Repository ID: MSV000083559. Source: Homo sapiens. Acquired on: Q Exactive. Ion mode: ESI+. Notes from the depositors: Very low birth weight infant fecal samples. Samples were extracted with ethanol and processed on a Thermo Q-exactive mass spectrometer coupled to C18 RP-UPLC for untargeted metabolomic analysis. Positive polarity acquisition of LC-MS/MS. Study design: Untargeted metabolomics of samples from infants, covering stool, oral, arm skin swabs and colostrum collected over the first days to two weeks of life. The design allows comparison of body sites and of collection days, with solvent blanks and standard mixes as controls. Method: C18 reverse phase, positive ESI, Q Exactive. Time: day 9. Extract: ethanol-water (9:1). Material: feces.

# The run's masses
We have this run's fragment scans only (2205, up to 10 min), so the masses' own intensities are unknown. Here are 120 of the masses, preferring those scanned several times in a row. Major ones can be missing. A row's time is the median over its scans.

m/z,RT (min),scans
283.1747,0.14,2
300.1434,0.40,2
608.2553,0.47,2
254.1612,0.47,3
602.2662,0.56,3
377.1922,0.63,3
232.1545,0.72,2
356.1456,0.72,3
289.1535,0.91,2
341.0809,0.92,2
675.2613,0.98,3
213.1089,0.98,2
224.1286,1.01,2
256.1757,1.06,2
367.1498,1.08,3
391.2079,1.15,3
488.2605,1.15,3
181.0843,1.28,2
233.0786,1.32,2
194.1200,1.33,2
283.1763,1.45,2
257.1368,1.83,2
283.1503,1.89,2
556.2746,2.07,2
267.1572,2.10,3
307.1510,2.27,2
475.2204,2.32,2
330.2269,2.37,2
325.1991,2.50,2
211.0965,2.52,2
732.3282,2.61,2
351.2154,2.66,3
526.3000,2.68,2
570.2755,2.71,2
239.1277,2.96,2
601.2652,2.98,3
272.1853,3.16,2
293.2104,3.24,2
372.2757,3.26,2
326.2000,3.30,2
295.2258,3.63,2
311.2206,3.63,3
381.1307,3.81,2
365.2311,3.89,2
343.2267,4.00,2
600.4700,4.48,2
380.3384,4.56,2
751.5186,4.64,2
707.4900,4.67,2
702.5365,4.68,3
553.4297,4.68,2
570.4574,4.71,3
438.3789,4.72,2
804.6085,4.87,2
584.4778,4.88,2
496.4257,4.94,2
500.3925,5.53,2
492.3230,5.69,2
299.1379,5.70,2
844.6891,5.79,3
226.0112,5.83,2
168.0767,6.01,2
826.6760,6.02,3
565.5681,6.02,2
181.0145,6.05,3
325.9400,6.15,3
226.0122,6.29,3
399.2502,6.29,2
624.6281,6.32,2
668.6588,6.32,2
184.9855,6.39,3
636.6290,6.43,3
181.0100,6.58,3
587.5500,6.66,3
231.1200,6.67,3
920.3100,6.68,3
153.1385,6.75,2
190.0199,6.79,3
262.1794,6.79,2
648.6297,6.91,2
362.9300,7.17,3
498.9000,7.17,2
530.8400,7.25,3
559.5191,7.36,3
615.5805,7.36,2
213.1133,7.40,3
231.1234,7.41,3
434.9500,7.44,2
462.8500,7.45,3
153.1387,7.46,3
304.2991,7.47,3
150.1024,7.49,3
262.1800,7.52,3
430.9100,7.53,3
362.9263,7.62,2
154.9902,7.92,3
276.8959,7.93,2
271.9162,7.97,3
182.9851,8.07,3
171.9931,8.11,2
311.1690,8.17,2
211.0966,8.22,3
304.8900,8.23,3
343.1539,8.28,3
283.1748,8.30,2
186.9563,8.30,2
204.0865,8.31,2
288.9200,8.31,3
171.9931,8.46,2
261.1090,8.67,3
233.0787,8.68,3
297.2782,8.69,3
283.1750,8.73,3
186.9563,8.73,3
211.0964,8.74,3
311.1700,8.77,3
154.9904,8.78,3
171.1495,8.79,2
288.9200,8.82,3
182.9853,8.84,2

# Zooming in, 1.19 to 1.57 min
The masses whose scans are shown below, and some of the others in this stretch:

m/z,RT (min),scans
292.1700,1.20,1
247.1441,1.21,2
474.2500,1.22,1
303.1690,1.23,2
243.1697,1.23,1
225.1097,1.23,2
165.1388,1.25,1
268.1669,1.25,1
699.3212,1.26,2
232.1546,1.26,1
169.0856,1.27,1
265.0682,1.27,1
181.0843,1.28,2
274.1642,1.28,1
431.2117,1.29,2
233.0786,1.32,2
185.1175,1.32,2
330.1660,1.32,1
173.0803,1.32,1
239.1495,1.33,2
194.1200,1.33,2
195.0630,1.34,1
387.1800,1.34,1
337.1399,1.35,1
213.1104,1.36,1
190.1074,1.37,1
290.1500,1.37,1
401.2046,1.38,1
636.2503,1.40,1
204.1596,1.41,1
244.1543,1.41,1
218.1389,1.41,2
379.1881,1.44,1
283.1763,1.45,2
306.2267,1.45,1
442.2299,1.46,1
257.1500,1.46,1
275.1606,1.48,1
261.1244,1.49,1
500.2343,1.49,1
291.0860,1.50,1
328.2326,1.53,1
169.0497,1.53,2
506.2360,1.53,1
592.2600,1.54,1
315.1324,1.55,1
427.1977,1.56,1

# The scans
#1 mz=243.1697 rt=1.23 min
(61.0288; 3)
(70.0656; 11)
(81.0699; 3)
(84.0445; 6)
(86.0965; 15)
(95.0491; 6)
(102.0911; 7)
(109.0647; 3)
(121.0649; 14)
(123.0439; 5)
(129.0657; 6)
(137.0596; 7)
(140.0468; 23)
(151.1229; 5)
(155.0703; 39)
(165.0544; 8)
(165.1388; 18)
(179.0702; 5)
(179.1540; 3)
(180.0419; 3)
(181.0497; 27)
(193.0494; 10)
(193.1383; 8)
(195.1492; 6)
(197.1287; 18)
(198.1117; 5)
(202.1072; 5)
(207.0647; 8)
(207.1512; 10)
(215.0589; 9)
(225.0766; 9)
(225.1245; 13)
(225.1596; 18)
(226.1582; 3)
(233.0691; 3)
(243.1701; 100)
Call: Losses from the precursor: H2O to 225.1596, C2H7N to 198.1117, C2H6O to 197.1287. Fragments with one fitting formula: 165.1388 C10H17N2+, 151.1229 C9H15N2+, 129.0657 C5H9N2O2+, 86.0965 C5H12N+, 84.0445 C4H6NO+, 81.0699 C6H9+, 70.0656 C4H8N+, 61.0288 C2H5O2+. Often a marker: 86.0965 (leucine or isoleucine immonium), 70.0656 (proline immonium); isomers are possible. No formula scored well. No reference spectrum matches.

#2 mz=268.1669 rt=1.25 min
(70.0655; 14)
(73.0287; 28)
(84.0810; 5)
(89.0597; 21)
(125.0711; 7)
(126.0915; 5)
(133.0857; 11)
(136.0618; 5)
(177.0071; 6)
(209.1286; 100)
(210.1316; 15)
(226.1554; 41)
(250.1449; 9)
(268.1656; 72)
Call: Ion C13H22N3O3+, likely [M+H]+ of C13H21N3O3; structure open. Estimated probability 0.76.
Fragment ions: m/z 70.0655 C4H8N+; m/z 73.0287 C3H5O2+; m/z 84.0810 C5H10N+; m/z 125.0711 C6H9N2O+; m/z 126.0915 C7H12NO+; m/z 209.1286 C11H17N2O2+ (loss of C2H5NO); m/z 226.1554 C11H20N3O2+ (loss of C2H2O); m/z 268.1656 precursor

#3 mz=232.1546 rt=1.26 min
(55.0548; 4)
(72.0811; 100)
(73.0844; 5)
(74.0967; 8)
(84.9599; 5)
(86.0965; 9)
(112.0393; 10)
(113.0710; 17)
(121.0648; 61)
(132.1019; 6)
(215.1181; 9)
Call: The ion is C11H22NO4+. Estimated probability 0.97.
Fragment ions: m/z 55.0548 C4H7+; m/z 72.0811 C4H10N+; m/z 74.0967 C4H12N+; m/z 86.0965 C5H12N+; m/z 112.0393 C5H6NO2+; m/z 121.0648 C8H9O+; m/z 132.1019 C6H14NO2+

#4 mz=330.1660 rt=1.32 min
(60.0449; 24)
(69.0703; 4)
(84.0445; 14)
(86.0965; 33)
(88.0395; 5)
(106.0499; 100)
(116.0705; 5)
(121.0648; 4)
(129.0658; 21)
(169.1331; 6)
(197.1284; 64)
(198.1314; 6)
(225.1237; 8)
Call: The ion is C14H24N3O6+. Estimated probability 1.00.
Fragment ions: m/z 60.0449 C2H6NO+; m/z 69.0703 C5H9+; m/z 84.0445 C4H6NO+; m/z 86.0965 C5H12N+; m/z 88.0395 C3H6NO2+; m/z 106.0499 C3H8NO3+; m/z 116.0705 C5H10NO2+; m/z 121.0648 C8H9O+; m/z 129.0658 C5H9N2O2+; m/z 169.1331 C9H17N2O+; m/z 197.1284 C10H17N2O2+; m/z 225.1237 C11H17N2O3+
Structure candidates, most likely first: Glu-Leu-Ser, CC(C)CC(NC(=O)C(N)CCC(=O)O)C(=O)NC(CO)C(=O)O as [M+H-H2O]+ (0.12); CC(C)CC(NC(=O)C1CCC(=O)N1)C(=O)NC(CO)C(=O)O as [M+H]+ (in silico) (0.07); Glu-Ile-Ser, CCC(C)C(NC(=O)C(N)CCC(=O)O)C(=O)NC(CO)C(=O)O as [M+H-H2O]+ (0.04); none of these (0.77)

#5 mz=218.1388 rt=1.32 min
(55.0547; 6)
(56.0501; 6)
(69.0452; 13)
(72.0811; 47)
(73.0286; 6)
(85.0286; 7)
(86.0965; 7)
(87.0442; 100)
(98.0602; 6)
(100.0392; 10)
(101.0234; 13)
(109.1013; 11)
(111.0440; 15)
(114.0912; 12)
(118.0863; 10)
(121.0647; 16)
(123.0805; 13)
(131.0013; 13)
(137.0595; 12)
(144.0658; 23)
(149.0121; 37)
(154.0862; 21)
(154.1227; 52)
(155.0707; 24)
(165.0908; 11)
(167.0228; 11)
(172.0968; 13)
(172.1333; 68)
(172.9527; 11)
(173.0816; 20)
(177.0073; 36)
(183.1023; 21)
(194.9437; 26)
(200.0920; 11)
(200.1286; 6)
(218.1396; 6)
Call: The ion is C10H20NO4+. Estimated probability 1.00. Likely class: Carboxylic acids and derivatives.
Fragment ions: m/z 55.0547 C4H7+; m/z 56.0501 C3H6N+; m/z 72.0811 C4H10N+; m/z 73.0286 C3H5O2+; m/z 85.0286 C4H5O2+; m/z 86.0965 C5H12N+; m/z 87.0442 C4H7O2+; m/z 98.0602 C5H8NO+; m/z 100.0392 C4H6NO2+; m/z 101.0234 C4H5O3+; m/z 109.1013 C8H13+; m/z 111.0440 C6H7O2+; m/z 114.0912 C6H12NO+; m/z 118.0863 C5H12NO2+; m/z 121.0647 C8H9O+; m/z 123.0805 C8H11O+; m/z 137.0595 C8H9O2+; m/z 144.0658 C6H10NO3+ (loss of C4H10O); m/z 154.0862 C8H12NO2+; m/z 154.1227 C9H16NO+ (loss of CH2O2 + H2O); m/z 155.0707 C8H11O3+; m/z 165.0908 C10H13O2+ (loss of 2 H2O + NH3); m/z 172.0968 C8H14NO3+ (loss of C2H6O); m/z 172.1333 C9H18NO2+ (loss of CH2O2); m/z 173.0816 C8H13O4+ (loss of C2H7N); m/z 183.1023 C10H15O3+ (loss of H2O + NH3); m/z 200.1286 C10H18NO3+ (loss of H2O); m/z 218.1396 precursor

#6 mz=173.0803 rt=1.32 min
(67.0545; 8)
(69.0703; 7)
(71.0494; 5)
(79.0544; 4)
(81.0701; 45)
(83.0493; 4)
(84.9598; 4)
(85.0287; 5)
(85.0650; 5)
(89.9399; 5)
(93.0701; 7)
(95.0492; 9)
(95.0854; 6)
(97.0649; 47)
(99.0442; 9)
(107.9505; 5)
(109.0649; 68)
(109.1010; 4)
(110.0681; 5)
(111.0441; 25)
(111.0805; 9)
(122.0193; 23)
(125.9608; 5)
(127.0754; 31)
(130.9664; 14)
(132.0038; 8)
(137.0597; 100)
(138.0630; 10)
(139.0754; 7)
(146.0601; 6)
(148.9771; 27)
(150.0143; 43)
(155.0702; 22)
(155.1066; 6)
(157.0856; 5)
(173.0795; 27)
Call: The ion is C8H13O4+. Estimated probability 0.99.
Fragment ions: m/z 67.0545 C5H7+; m/z 69.0703 C5H9+; m/z 71.0494 C4H7O+; m/z 79.0544 C6H7+ (loss of C2H6O4); m/z 81.0701 C6H9+ (loss of C2H4O4); m/z 83.0493 C5H7O+ (loss of C3H6O3); m/z 85.0287 C4H5O2+ (loss of C4H8O2); m/z 85.0650 C5H9O+ (loss of C3H4O3); m/z 93.0701 C7H9+ (loss of CH4O4); m/z 95.0492 C6H7O+ (loss of C2H6O3); m/z 95.0854 C7H11+ (loss of CH2O4); m/z 97.0649 C6H9O+ (loss of C2H4O3); m/z 99.0442 C5H7O2+ (loss of C3H6O2); m/z 109.0649 C7H9O+ (loss of CH2O2 + H2O); m/z 111.0441 C6H7O2+ (loss of C2H6O2); m/z 111.0805 C7H11O+ (loss of CH2O3); m/z 127.0754 C7H11O2+ (loss of CH2O2); m/z 137.0597 C8H9O2+ (loss of 2 H2O); m/z 155.0702 C8H11O3+ (loss of H2O); m/z 173.0795 precursor

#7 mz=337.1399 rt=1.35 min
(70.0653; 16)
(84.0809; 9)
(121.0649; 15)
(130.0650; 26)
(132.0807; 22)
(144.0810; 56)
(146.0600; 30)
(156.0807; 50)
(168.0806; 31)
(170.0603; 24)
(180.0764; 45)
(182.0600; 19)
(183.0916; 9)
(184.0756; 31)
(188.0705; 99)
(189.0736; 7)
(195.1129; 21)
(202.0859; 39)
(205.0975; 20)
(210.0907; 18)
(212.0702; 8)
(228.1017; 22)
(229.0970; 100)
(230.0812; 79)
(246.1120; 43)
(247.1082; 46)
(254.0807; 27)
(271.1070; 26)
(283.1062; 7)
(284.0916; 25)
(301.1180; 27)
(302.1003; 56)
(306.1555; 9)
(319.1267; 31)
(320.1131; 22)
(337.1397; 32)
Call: Level 4: C16H20N2O6 | [M+H]+.
Fragment ions: m/z 70.0653 C4H8N+; m/z 84.0809 C5H10N+; m/z 121.0649 C8H9O+; m/z 130.0650 C9H8N+; m/z 132.0807 C9H10N+; m/z 144.0810 C10H10N+; m/z 146.0600 C9H8NO+; m/z 156.0807 C11H10N+; m/z 168.0806 C12H10N+; m/z 170.0603 C11H8NO+; m/z 182.0600 C12H8NO+; m/z 183.0916 C12H11N2+; m/z 184.0756 C12H10NO+; m/z 188.0705 C11H10NO2+; m/z 195.1129 C10H15N2O2+; m/z 202.0859 C12H12NO2+; m/z 205.0975 C11H13N2O2+; m/z 210.0907 C14H12NO+; m/z 212.0702 C13H10NO2+; m/z 228.1017 C14H14NO2+; m/z 229.0970 C13H13N2O2+; m/z 230.0812 C13H12NO3+; m/z 246.1120 C14H16NO3+ (loss of C2H5NO3); m/z 247.1082 C13H15N2O3+ (loss of C3H6O3); m/z 254.0807 C15H12NO3+; m/z 271.1070 C15H15N2O3+; m/z 283.1062 C16H15N2O3+ (loss of 3 H2O); m/z 284.0916 C16H14NO4+ (loss of 2 H2O + NH3); m/z 301.1180 C16H17N2O4+ (loss of 2 H2O); m/z 320.1131 C16H18NO6+ (loss of NH3); m/z 337.1397 precursor

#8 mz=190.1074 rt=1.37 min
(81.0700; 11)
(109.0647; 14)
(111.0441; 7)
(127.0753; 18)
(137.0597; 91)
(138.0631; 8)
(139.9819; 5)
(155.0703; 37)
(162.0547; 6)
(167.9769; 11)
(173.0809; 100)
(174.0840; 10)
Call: Ion C8H16NO4+, likely [M+NH4]+ of C8H12O4; structure open. Estimated probability 0.96.
Fragment ions: m/z 81.0700 C6H9+; m/z 109.0647 C7H9O+; m/z 111.0441 C6H7O2+; m/z 127.0753 C7H11O2+ (loss of CH5NO2); m/z 137.0597 C8H9O2+ (loss of 2 H2O + NH3); m/z 155.0703 C8H11O3+ (loss of H2O + NH3); m/z 173.0809 C8H13O4+ (loss of NH3)

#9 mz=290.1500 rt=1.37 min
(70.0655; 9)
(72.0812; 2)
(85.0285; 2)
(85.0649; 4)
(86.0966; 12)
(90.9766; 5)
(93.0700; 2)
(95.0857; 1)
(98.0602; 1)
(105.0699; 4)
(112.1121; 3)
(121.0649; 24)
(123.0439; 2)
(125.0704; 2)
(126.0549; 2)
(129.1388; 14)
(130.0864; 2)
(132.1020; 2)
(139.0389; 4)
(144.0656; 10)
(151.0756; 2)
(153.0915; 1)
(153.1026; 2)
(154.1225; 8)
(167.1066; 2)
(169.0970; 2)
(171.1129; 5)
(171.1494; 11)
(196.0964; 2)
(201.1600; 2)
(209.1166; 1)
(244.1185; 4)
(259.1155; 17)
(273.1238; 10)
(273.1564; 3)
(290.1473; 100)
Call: Losses from the precursor: NH3 to 273.1238. Fragments with one fitting formula: 153.1026 C8H13N2O+, 144.0656 C6H10NO3+, 112.1121 C7H14N+, 105.0699 C8H9+, 95.0857 C7H11+, 93.0700 C7H9+, 86.0966 C5H12N+, 85.0285 C4H5O2+, 72.0812 C4H10N+, 70.0655 C4H8N+. Often a marker: 86.0966 (leucine or isoleucine immonium), 70.0655 (proline immonium); isomers are possible. No formula scored well. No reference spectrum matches.

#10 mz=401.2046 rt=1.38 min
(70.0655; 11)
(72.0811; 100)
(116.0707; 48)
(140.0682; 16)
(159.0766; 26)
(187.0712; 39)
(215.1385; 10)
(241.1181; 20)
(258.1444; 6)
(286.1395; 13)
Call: Ion C17H29N4O7+, likely [M+H]+ of C17H28N4O7; structure open. Estimated probability 0.98.
Fragment ions: m/z 70.0655 C4H8N+; m/z 72.0811 C4H10N+; m/z 116.0707 C5H10NO2+; m/z 159.0766 C6H11N2O3+; m/z 187.0712 C7H11N2O4+; m/z 215.1385 C10H19N2O3+; m/z 241.1181 C11H17N2O4+; m/z 258.1444 C11H20N3O4+; m/z 286.1395 C12H20N3O5+

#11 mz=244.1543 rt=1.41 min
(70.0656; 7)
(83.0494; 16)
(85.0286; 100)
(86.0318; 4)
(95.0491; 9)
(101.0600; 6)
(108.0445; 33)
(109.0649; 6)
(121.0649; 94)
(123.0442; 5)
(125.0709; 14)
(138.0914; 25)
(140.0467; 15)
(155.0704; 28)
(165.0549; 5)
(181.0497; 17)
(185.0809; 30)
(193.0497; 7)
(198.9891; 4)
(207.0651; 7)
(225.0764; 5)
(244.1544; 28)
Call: Level 3: CAR 5:1 | C12H21NO4 | [M+H]+.
Fragment ions: m/z 70.0656 C4H8N+; m/z 83.0494 C5H7O+; m/z 85.0286 C4H5O2+; m/z 95.0491 C6H7O+; m/z 101.0600 C5H9O2+; m/z 108.0445 C6H6NO+; m/z 109.0649 C7H9O+; m/z 121.0649 C8H9O+; m/z 123.0442 C7H7O2+; m/z 138.0914 C8H12NO+; m/z 140.0467 C7H8O3+•; m/z 155.0704 C8H11O3+ (loss of C4H11NO); m/z 185.0809 C9H13O4+ (loss of C3H9N); m/z 244.1544 precursor

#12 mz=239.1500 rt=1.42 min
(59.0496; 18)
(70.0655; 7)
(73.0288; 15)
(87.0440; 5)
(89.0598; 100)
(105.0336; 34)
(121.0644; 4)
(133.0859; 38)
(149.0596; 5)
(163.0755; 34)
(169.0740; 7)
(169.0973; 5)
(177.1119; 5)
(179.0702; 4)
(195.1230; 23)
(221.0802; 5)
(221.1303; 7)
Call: The ion is C10H23O6+. Possibly formed in the source. Estimated probability 1.00.
Fragment ions: m/z 59.0496 C3H7O+; m/z 73.0288 C3H5O2+; m/z 87.0440 C4H7O2+; m/z 89.0598 C4H9O2+; m/z 105.0336 C7H5O+; m/z 121.0644 C8H9O+; m/z 133.0859 C6H13O3+; m/z 177.1119 C8H17O4+ (loss of C2H6O2); m/z 195.1230 C8H19O5+ (loss of C2H4O)

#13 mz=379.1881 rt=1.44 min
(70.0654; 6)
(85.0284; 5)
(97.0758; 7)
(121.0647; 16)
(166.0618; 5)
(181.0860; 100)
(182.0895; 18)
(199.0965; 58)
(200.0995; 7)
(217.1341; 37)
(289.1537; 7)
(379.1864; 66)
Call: Losses from the precursor: C6H10O5 to 217.1341. Fragments with one fitting formula: 97.0758 C5H9N2+, 70.0654 C4H8N+. No formula scored well. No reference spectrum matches.

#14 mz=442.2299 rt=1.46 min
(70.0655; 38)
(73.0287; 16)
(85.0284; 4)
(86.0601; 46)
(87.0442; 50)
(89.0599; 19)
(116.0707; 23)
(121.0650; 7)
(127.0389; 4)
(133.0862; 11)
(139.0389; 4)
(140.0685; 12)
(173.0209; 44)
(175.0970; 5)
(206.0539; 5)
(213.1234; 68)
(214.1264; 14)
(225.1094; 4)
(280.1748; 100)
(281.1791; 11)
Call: The ion is C19H32N5O7+. Another ion of the same compound would help confirm this. Estimated probability 0.95.
Fragment ions: m/z 70.0655 C4H8N+; m/z 73.0287 C3H5O2+; m/z 85.0284 C4H5O2+; m/z 86.0601 C4H8NO+; m/z 87.0442 C4H7O2+; m/z 89.0599 C4H9O2+; m/z 116.0707 C5H10NO2+; m/z 121.0650 C8H9O+; m/z 127.0389 C6H7O3+; m/z 133.0862 C6H13O3+; m/z 139.0389 C7H7O3+; m/z 140.0685 C5H8N4O+•; m/z 213.1234 C10H17N2O3+; m/z 225.1094 C7H17N2O6+; m/z 280.1748 C12H26NO6+

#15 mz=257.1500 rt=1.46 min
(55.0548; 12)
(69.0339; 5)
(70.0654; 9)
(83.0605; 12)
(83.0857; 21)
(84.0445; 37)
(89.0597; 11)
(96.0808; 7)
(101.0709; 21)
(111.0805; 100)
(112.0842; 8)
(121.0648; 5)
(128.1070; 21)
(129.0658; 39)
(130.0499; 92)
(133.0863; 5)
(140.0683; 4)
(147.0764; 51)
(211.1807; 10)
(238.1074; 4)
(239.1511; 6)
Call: The ion is C12H21N2O4+. Estimated probability 1.00. Likely class: Carboxylic acids and derivatives.
Fragment ions: m/z 55.0548 C4H7+; m/z 69.0339 C4H5O+; m/z 70.0654 C4H8N+; m/z 83.0605 C4H7N2+; m/z 83.0857 C6H11+; m/z 84.0445 C4H6NO+; m/z 89.0597 C4H9O2+; m/z 96.0808 C6H10N+; m/z 101.0709 C4H9N2O+; m/z 111.0805 C7H11O+; m/z 121.0648 C8H9O+; m/z 128.1070 C7H14NO+; m/z 129.0658 C5H9N2O2+; m/z 130.0499 C5H8NO3+; m/z 133.0863 C6H13O3+; m/z 147.0764 C5H11N2O3+

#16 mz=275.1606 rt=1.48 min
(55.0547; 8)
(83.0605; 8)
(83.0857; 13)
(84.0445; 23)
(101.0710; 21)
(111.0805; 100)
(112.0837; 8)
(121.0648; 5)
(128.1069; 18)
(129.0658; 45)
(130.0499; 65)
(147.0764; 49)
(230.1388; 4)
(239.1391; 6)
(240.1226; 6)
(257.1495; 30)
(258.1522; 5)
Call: Ion C12H23N2O5+, likely [M+H]+ of C12H22N2O5; structure open. Estimated probability 0.99. Likely class: Carboxylic acids and derivatives.
Fragment ions: m/z 55.0547 C4H7+; m/z 83.0605 C4H7N2+; m/z 83.0857 C6H11+; m/z 84.0445 C4H6NO+; m/z 101.0710 C4H9N2O+; m/z 111.0805 C7H11O+; m/z 121.0648 C8H9O+; m/z 128.1069 C7H14NO+; m/z 129.0658 C5H9N2O2+; m/z 130.0499 C5H8NO3+; m/z 147.0764 C5H11N2O3+; m/z 230.1388 C11H20NO4+ (loss of CH3NO); m/z 239.1391 C12H19N2O3+ (loss of 2 H2O); m/z 240.1226 C12H18NO4+ (loss of H2O + NH3); m/z 257.1495 C12H21N2O4+ (loss of H2O)

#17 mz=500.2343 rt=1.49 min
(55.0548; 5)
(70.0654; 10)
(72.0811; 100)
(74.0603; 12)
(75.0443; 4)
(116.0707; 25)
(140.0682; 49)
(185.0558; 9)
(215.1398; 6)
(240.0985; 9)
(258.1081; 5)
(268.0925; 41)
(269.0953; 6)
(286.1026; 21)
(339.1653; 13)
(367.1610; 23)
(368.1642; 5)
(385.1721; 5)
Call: Ion formula probably C21H34N5O9+. Estimated probability 0.69.
Fragment ions: m/z 55.0548 C4H7+; m/z 70.0654 C4H8N+; m/z 72.0811 C4H10N+; m/z 74.0603 C3H8NO+; m/z 75.0443 C3H7O2+; m/z 116.0707 C5H10NO2+; m/z 185.0558 C7H9N2O4+; m/z 215.1398 C10H19N2O3+; m/z 240.0985 C10H14N3O4+; m/z 258.1081 C10H16N3O5+; m/z 268.0925 C11H14N3O5+; m/z 286.1026 C11H16N3O6+; m/z 367.1610 C16H23N4O6+; m/z 385.1721 C16H25N4O7+

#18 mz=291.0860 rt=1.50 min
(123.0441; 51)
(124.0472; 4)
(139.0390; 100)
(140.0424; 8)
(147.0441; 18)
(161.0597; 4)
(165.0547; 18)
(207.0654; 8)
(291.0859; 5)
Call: epicatechin, C15H14O6, [M+H]+, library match (level 2). SMILES Oc1cc(O)c2c(c1)OC(c1ccc(O)c(O)c1)C(O)C2 The isomer 3`,4,4`,5,7-Pentahydroxyflavan (Oc1cc(O)c2c(c1)OC(c1ccc(O)c(O)c1)CC2O) fits about as well.
Fragment ions: m/z 123.0441 C7H7O2+; m/z 139.0390 C7H7O3+; m/z 147.0441 C9H7O2+; m/z 161.0597 C10H9O2+; m/z 165.0547 C9H9O3+; m/z 207.0654 C11H11O4+ (loss of C4H4O2); m/z 291.0859 precursor

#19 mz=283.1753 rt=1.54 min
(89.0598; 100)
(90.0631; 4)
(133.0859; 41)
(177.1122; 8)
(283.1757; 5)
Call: [M+H]+, C12H26O7, OCCOCCOCCOCCOCCOCCO, Hexaethylene glycol [level 2].
Fragment ions: m/z 89.0598 C4H9O2+ (piece *CCOCCO); m/z 133.0859 C6H13O3+ (piece *CCOCCOCCO); m/z 177.1122 C8H17O4+ (piece *CCOCCOCCOCCO); m/z 283.1757 precursor

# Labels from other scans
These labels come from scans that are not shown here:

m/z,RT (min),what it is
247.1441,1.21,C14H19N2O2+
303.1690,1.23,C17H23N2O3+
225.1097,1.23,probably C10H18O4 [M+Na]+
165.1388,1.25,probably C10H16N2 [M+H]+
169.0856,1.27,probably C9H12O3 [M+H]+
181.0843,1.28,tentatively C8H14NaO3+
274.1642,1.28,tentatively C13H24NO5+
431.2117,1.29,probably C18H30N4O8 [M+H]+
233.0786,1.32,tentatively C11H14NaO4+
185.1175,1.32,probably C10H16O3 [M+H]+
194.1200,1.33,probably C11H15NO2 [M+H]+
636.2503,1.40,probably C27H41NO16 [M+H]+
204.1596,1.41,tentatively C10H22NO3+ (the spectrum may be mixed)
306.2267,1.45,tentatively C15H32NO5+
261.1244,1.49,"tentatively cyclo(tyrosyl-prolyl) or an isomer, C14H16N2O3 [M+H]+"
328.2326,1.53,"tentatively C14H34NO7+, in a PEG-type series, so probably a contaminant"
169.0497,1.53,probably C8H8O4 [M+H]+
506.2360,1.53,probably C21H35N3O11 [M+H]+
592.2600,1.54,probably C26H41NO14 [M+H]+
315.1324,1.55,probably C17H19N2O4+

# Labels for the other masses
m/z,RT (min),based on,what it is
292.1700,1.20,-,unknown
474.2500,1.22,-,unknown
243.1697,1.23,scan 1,unknown
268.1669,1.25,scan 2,probably C13H21N3O3 [M+H]+
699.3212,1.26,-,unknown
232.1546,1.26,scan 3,C11H22NO4+
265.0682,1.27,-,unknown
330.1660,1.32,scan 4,C14H24N3O6+
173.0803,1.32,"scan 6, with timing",probably [M+H]+ of the molecule that gives 190.1074 (C8H12O4)
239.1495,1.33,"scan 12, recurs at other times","C10H23O6+ (perhaps background, or a peak's tail)"
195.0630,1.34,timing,probably [M+Na]+ of the molecule that gives 190.1074 (C8H12O4)
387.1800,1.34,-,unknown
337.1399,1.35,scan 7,probably C16H20N2O6 [M+H]+
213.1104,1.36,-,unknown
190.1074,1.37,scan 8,probably C8H12O4 [M+NH4]+
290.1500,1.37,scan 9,unknown
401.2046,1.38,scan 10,probably C17H28N4O7 [M+H]+
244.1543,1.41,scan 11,"CAR 5:1, C12H21NO4 [M+H]+"
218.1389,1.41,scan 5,C10H20NO4+
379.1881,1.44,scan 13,unknown
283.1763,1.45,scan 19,"putatively Hexaethylene glycol, C12H26O7 [M+H]+, usually a lab contaminant"
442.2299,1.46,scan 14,probably C19H32N5O7+
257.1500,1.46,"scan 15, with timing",probably [M+H-H2O]+ of the molecule that gives 275.1606 (C12H22N2O5)
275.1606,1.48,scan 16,probably C12H22N2O5 [M+H]+
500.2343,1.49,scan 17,tentatively C21H34N5O9+
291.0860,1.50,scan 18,"putatively epicatechin or an isomer, C15H14O6 [M+H]+"
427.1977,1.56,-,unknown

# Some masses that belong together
- At 1.37 min, 3 masses probably come from one molecule, C8H12O4: 190.1074 [M+NH4]+, 173.0803 [M+H]+ and 195.0630 [M+Na]+.
- At 1.48 min, 2 masses probably come from one molecule, C12H22N2O5: 275.1606 [M+H]+ and 257.1500 [M+H-H2O]+.